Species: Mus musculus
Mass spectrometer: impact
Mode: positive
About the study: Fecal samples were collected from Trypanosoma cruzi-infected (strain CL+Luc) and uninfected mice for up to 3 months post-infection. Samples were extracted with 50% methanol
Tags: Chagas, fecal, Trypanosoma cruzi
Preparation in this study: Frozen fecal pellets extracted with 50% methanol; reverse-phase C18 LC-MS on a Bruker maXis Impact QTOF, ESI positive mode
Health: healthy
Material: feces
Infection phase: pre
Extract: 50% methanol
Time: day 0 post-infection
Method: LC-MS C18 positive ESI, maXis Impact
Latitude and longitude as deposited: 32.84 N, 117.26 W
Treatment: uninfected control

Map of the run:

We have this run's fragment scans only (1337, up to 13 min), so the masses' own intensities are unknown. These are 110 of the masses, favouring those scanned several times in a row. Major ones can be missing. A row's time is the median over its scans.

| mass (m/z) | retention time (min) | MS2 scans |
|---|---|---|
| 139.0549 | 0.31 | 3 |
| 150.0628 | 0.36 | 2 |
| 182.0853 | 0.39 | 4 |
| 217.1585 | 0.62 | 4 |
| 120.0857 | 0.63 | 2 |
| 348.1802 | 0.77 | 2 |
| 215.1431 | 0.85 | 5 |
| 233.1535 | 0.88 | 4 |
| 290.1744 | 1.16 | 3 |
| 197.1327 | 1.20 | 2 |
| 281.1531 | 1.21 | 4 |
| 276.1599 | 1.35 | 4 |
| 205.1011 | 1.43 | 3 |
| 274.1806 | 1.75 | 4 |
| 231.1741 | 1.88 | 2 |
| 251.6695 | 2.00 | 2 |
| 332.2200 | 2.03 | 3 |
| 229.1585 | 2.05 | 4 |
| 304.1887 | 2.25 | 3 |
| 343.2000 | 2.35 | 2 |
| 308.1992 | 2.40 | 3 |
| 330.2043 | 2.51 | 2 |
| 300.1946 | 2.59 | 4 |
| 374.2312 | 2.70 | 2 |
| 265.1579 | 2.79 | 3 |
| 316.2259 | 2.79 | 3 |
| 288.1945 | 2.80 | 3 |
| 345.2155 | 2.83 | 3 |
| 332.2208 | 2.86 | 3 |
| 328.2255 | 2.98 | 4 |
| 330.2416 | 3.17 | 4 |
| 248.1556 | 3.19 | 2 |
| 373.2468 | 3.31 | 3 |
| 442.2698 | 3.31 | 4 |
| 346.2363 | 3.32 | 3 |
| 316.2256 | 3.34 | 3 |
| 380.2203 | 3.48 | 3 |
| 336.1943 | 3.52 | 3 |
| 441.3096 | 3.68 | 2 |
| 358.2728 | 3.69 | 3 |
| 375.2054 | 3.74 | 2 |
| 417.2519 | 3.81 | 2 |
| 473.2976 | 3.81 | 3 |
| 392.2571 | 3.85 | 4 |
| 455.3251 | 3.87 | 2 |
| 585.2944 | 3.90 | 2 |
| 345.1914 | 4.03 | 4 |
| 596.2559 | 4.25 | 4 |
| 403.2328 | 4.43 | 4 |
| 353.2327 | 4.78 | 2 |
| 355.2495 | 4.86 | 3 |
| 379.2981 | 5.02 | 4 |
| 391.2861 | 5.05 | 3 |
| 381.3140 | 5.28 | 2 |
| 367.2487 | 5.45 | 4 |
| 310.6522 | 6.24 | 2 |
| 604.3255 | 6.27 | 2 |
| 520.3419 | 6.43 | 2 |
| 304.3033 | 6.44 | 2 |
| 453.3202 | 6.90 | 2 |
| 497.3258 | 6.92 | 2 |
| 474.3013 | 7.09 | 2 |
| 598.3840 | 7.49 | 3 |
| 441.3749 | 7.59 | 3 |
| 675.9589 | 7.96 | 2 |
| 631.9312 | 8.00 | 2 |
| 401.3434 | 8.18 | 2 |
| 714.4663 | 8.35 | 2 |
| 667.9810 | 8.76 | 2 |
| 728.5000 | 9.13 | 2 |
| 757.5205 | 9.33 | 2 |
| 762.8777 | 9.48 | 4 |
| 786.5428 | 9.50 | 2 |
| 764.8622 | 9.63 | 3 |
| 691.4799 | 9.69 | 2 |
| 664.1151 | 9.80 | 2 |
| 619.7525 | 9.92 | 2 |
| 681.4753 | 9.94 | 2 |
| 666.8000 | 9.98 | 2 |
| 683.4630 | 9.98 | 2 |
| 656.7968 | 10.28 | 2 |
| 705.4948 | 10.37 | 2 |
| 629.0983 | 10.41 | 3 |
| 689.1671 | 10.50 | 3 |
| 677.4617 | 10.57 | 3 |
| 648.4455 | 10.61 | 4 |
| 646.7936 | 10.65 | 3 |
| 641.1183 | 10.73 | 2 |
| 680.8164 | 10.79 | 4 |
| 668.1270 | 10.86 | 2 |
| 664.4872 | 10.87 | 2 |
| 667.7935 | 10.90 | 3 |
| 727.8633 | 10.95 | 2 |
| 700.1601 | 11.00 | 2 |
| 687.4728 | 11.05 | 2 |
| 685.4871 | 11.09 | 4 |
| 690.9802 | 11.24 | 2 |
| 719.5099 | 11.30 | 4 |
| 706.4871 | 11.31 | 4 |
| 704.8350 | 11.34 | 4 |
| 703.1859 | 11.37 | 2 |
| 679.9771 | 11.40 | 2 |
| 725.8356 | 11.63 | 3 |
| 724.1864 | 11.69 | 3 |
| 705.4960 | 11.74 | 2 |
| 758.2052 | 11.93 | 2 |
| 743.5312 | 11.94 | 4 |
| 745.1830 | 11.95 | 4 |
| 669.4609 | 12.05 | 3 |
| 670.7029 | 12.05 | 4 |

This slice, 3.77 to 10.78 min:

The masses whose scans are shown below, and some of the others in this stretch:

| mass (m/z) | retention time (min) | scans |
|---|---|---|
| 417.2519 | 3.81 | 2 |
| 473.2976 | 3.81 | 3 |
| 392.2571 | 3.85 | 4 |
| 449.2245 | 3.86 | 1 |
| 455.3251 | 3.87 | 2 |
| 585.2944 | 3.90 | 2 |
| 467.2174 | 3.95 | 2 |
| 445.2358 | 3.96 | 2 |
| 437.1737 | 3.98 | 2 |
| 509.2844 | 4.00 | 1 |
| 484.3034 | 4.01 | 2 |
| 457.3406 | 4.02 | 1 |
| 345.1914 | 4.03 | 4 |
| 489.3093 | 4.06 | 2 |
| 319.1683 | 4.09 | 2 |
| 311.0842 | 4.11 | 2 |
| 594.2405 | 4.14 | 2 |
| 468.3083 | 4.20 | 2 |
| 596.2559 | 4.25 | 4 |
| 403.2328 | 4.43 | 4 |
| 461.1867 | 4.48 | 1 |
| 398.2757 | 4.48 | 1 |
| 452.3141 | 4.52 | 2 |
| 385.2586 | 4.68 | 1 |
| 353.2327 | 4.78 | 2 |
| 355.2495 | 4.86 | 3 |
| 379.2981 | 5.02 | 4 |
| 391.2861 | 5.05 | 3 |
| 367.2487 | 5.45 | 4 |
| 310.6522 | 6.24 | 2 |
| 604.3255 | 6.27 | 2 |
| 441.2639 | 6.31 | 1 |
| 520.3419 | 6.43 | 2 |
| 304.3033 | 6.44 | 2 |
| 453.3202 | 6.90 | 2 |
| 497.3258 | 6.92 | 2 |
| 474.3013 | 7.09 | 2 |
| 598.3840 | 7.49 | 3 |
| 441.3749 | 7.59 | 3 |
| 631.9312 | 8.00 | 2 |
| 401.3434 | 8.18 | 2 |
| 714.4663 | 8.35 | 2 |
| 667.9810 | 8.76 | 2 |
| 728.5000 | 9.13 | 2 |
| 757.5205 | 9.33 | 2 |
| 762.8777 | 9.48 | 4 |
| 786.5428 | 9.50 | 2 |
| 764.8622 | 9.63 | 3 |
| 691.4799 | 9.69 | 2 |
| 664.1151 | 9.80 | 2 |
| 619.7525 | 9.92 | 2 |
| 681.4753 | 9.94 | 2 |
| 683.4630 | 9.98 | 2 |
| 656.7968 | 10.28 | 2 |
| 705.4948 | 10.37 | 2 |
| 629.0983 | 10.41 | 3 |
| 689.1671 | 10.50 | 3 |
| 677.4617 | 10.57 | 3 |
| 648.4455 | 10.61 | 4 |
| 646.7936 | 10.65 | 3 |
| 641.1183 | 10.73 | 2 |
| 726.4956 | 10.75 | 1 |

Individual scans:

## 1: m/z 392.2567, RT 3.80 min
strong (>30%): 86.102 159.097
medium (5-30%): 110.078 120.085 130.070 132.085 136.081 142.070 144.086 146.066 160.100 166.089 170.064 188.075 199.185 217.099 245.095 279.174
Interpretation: Likely formula C21H33N3O4 ([M+H]+, ion C21H34N3O4+). Much of the strong signal is not assigned to this ion.

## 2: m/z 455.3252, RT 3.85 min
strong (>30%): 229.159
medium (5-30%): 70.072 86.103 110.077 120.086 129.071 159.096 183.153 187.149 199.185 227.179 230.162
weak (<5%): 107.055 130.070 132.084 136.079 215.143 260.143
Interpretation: Likely formula C23H42N4O5 ([M+H]+, ion C23H43N4O5+). This scan alone may not settle the call. Confidence 0.85.
Peak formulas, by exact mass:
  129.071 C10H9+
  187.149 C14H19+
  229.159 C16H21O+

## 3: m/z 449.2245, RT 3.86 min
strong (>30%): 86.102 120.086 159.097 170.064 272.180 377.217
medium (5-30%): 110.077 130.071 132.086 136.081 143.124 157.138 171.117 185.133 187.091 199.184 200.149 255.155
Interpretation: Likely formula C22H32N4O4S ([M+H]+, ion C22H33N4O4S+). Confidence 0.92.
Peak formulas, by exact mass:
  120.086 C5H14NS+
  130.071 C6H12NS+
  132.086 C6H14NS+
  136.081 C5H14NOS+
  159.097 C7H15N2S+
  170.064 C8H12NOS+
  171.117 C13H15+
  185.133 C14H17+
  187.091 C8H15N2OS+
  200.149 C11H22NS+
  255.155 C13H23N2OS+
Possible structures for C22H32N4O4S [M+H]+ (probability):
  CSCCC(NC(=O)C(CC(C)C)NC(=O)C(N)Cc1c[nH]c2ccccc12)C(=O)O, p=0.15
  CCC(C)C(NC(=O)C(N)Cc1c[nH]c2ccccc12)C(=O)NC(CCSC)C(=O)O, p=0.14
  not listed, p=0.71

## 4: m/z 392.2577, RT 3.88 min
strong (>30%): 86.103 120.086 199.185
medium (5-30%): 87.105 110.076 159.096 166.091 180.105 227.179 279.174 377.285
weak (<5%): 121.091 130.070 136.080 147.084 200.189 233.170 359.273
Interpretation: Likely formula C21H33N3O4 ([M+H]+, ion C21H34N3O4+). Much of the strong signal is not assigned to this ion.

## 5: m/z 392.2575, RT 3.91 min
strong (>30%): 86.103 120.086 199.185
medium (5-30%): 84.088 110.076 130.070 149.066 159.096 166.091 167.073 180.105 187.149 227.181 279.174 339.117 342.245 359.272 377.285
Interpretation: Tentative composition C21H34N3O4+. Much of the strong signal is not assigned to this ion.

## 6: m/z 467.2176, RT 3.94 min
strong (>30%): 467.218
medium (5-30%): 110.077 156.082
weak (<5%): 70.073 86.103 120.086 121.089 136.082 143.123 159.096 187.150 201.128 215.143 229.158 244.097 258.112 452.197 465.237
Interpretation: Formula: undetermined. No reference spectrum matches.

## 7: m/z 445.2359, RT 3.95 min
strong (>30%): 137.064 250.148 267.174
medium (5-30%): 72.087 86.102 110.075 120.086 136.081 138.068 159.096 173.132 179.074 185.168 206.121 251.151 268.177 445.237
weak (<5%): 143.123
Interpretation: Tentative composition C24H33N2O6+. This scan alone may not settle the call. Confidence 0.73.
Peak formulas, by exact mass:
  173.132 C13H17+
  445.237 C24H33N2O6+ (precursor)
Possible structures for C24H32N2O6 [M+H]+ (probability):
  JBIR-94, COc1cc(CCC(=O)NCCCCNC(=O)CCc2ccc(O)c(OC)c2)ccc1O, p=0.25
  not listed, p=0.75

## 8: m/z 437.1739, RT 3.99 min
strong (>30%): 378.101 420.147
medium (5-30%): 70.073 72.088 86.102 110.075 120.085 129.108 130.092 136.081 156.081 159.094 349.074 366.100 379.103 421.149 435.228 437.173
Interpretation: Mass differences fit NH3 to 420.147, C3H9N to 378.101. Formula: undetermined. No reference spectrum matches.

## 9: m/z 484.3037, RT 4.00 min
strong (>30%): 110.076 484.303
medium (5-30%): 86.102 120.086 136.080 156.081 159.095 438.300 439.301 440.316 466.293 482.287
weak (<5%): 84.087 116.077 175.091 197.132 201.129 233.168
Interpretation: Mass differences fit H2O to 466.293, CO2 to 440.316, CH2O2 to 438.300. Formula: undetermined. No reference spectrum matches.

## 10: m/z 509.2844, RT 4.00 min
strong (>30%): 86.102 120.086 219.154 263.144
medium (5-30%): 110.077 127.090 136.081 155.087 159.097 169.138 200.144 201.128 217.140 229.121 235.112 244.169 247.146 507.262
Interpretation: Formula: undetermined. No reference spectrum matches.

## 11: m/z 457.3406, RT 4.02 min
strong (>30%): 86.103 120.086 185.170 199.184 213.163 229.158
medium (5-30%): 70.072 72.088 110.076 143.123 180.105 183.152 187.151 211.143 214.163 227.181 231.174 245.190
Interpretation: Composition C23H45N4O5+; not identified further. This scan alone may not settle the call. Much of the strong signal is not assigned to this ion.

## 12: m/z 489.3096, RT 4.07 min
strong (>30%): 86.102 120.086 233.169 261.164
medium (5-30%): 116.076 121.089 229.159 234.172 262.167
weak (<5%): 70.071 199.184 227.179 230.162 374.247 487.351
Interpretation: Composition C26H41N4O5+; not identified further. Much of the strong signal is not assigned to this ion.

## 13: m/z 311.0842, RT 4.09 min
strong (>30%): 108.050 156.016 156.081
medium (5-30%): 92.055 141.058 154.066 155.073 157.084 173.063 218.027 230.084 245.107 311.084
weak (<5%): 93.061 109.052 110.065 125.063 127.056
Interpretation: [M+H]+ of C12H14N4O4S, probably Sulfadimethoxine, COc1cc(NS(=O)(=O)c2ccc(N)cc2)nc(OC)n1. Confidence 0.78.
Peak formulas, by exact mass:
  108.050 C3H10NOS+
  156.081 C11H10N+
  173.063 C8H13O2S+
  311.084 C12H15N4O4S+ (precursor)
Possible structures for C12H14N4O4S [M+H]+ (probability):
  Sulfadimethoxine, COc1cc(NS(=O)(=O)c2ccc(N)cc2)nc(OC)n1, p=0.78
  sulphamoprine, COc1cc(OC)nc(NS(=O)(=O)c2ccc(N)cc2)n1, p=0.09
  Sulfadoxine, COc1ncnc(NS(=O)(=O)c2ccc(N)cc2)c1OC, p=0.05
  not listed, p=0.08

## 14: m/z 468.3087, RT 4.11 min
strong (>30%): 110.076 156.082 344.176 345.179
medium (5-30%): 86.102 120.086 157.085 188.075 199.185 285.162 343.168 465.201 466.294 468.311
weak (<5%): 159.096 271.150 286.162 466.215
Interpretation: Tentative composition C24H42N3O6+. This scan alone may not settle the call. Much of the strong signal is not assigned to this ion.

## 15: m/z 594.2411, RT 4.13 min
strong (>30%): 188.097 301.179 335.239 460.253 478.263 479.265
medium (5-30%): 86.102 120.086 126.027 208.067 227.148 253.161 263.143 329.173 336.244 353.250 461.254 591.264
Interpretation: Likely formula C26H43NO10S2 ([M+H]+, ion C26H44NO10S2+). Confidence 0.81. Likely class: Steroids and steroid derivatives.
Peak formulas, by exact mass:
  120.086 C5H14NS+
  227.148 C13H23OS+
  253.161 C18H21O+
  263.143 C19H19O+
  301.179 C19H25O3+
Possible structures for C26H43NO10S2 [M+H]+ (probability):
  CC(CCC(=O)NCCS(=O)(=O)O)C1CCC2C3C(=O)CC4CC(OS(=O)(=O)O)CCC4(C)C3CC(O)C12C (in silico), p=0.04
  CC(CCC(=O)NCCS(=O)(=O)O)C1CCC2C3C(OS(=O)(=O)O)CC4CC(=O)CCC4(C)C3CC(O)C12C (in silico), p=0.03
  CC(CCC(=O)NCCS(=O)(=O)O)C1CCC2C3C(O)CC4CC(=O)CCC4(C)C3CC(OS(=O)(=O)O)C12C (in silico), p=0.03
  not listed, p=0.90

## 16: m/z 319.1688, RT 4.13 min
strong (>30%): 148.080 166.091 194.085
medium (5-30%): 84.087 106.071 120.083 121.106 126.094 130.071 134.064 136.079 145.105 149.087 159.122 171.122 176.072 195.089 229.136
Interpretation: Tentative composition C17H23N2O4+. This scan alone may not settle the call. Much of the strong signal is not assigned to this ion.

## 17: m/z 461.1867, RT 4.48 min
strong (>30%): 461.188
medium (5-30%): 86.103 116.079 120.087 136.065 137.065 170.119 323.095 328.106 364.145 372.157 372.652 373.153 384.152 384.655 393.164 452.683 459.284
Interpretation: Formula: undetermined. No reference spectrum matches.

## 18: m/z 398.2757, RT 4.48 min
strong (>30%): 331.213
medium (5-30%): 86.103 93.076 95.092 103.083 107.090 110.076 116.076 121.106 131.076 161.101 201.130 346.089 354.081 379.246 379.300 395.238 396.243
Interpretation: Likely formula C18H36O8 ([M+NH4]+, ion C18H40NO8+). Another ion of the same compound would help confirm this. Confidence 0.78.
Peak formulas, by exact mass:
  201.130 C14H17O+
  331.213 C17H31O6+

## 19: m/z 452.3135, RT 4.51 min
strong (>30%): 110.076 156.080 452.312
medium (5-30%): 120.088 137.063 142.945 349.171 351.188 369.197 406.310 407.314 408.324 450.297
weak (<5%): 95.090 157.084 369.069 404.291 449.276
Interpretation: Composition C24H42N3O5+; not identified further. This scan alone may not settle the call.

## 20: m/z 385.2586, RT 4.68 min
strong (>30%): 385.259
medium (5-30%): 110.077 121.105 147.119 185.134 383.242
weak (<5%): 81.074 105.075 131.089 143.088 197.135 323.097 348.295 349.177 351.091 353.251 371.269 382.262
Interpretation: Candidate ion formulas, none certain: C25H37OS+ 0.11. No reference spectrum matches.

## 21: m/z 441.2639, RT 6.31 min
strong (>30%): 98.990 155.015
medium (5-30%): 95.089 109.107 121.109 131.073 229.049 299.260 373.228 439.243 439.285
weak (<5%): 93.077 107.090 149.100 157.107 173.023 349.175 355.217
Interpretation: Tentative composition C20H42O8P+. Much of the strong signal is not assigned to this ion.

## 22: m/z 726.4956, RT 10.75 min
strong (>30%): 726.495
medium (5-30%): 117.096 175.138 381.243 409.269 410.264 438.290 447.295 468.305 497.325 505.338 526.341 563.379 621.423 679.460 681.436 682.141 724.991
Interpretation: Mass differences fit C2H7N to 681.436. Formula: undetermined. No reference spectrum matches.

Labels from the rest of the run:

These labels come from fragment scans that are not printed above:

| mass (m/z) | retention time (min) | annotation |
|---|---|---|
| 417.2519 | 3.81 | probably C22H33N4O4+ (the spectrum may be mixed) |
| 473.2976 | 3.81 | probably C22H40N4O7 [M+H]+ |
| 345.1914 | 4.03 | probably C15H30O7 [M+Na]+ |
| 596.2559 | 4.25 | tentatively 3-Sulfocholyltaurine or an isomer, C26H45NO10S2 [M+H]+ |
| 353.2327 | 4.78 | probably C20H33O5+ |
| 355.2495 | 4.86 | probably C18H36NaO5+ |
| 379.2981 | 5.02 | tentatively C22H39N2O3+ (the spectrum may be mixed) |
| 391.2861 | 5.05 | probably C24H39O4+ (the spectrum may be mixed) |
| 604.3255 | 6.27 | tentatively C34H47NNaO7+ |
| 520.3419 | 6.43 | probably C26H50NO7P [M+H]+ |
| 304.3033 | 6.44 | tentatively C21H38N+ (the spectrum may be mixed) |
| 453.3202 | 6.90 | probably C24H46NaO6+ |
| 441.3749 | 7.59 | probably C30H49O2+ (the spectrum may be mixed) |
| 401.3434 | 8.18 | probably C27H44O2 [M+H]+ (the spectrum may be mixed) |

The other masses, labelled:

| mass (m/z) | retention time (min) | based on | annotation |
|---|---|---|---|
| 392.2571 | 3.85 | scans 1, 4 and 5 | probably C21H33N3O4 [M+H]+ (the spectrum may be mixed) |
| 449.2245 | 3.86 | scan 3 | probably C22H32N4O4S [M+H]+ |
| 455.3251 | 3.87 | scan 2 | probably C23H42N4O5 [M+H]+ |
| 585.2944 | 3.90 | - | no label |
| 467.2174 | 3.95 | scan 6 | no label |
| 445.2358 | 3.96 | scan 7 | tentatively C24H33N2O6+ |
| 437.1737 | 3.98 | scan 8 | no label |
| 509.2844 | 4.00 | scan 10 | no label |
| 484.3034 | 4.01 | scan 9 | no label |
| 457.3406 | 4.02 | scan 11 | probably C23H45N4O5+ (the spectrum may be mixed) |
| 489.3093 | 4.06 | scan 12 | probably C26H41N4O5+ (the spectrum may be mixed) |
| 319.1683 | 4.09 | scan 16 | tentatively C17H23N2O4+ (the spectrum may be mixed) |
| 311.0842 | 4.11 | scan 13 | likely Sulfadimethoxine, C12H14N4O4S [M+H]+, often an added standard |
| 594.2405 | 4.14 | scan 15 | probably C26H43NO10S2 [M+H]+ |
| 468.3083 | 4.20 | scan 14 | tentatively C24H42N3O6+ (the spectrum may be mixed) |
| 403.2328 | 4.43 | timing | probably [M+Na]+ of the molecule that gives 398.2757 (C18H36O8) |
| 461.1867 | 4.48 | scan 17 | no label |
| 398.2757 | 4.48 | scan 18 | probably C18H36O8 [M+NH4]+ |
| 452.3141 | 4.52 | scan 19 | probably C24H42N3O5+ |
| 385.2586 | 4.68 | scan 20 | no label |
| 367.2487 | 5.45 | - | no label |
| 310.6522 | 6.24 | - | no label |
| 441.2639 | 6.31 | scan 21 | tentatively C20H42O8P+ (the spectrum may be mixed) |
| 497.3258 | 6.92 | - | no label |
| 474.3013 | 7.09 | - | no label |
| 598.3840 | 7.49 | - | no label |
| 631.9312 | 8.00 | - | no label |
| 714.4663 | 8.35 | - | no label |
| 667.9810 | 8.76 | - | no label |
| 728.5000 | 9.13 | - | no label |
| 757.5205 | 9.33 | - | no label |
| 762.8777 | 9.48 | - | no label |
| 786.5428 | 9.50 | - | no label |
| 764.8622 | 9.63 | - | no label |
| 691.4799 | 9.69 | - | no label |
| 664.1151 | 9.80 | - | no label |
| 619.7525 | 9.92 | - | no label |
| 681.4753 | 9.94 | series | probably a PEG-type polymer or detergent, in a series 44.026 Da apart in neutral mass |
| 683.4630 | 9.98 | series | probably a PEG-type polymer or detergent, in a series 44.026 Da apart in neutral mass |
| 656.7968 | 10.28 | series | probably a PEG-type polymer or detergent, in a series 44.026 Da apart in neutral mass |
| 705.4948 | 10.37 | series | probably a PEG-type polymer or detergent, in a series 44.026 Da apart in neutral mass |
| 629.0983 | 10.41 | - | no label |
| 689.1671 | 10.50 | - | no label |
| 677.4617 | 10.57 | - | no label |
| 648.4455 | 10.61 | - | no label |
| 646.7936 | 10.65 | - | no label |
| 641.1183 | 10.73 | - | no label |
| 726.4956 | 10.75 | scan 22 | no label |

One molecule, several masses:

- At 4.48 min, 2 masses probably come from one molecule, C18H36O8: 398.2757 [M+NH4]+ and 403.2328 [M+Na]+.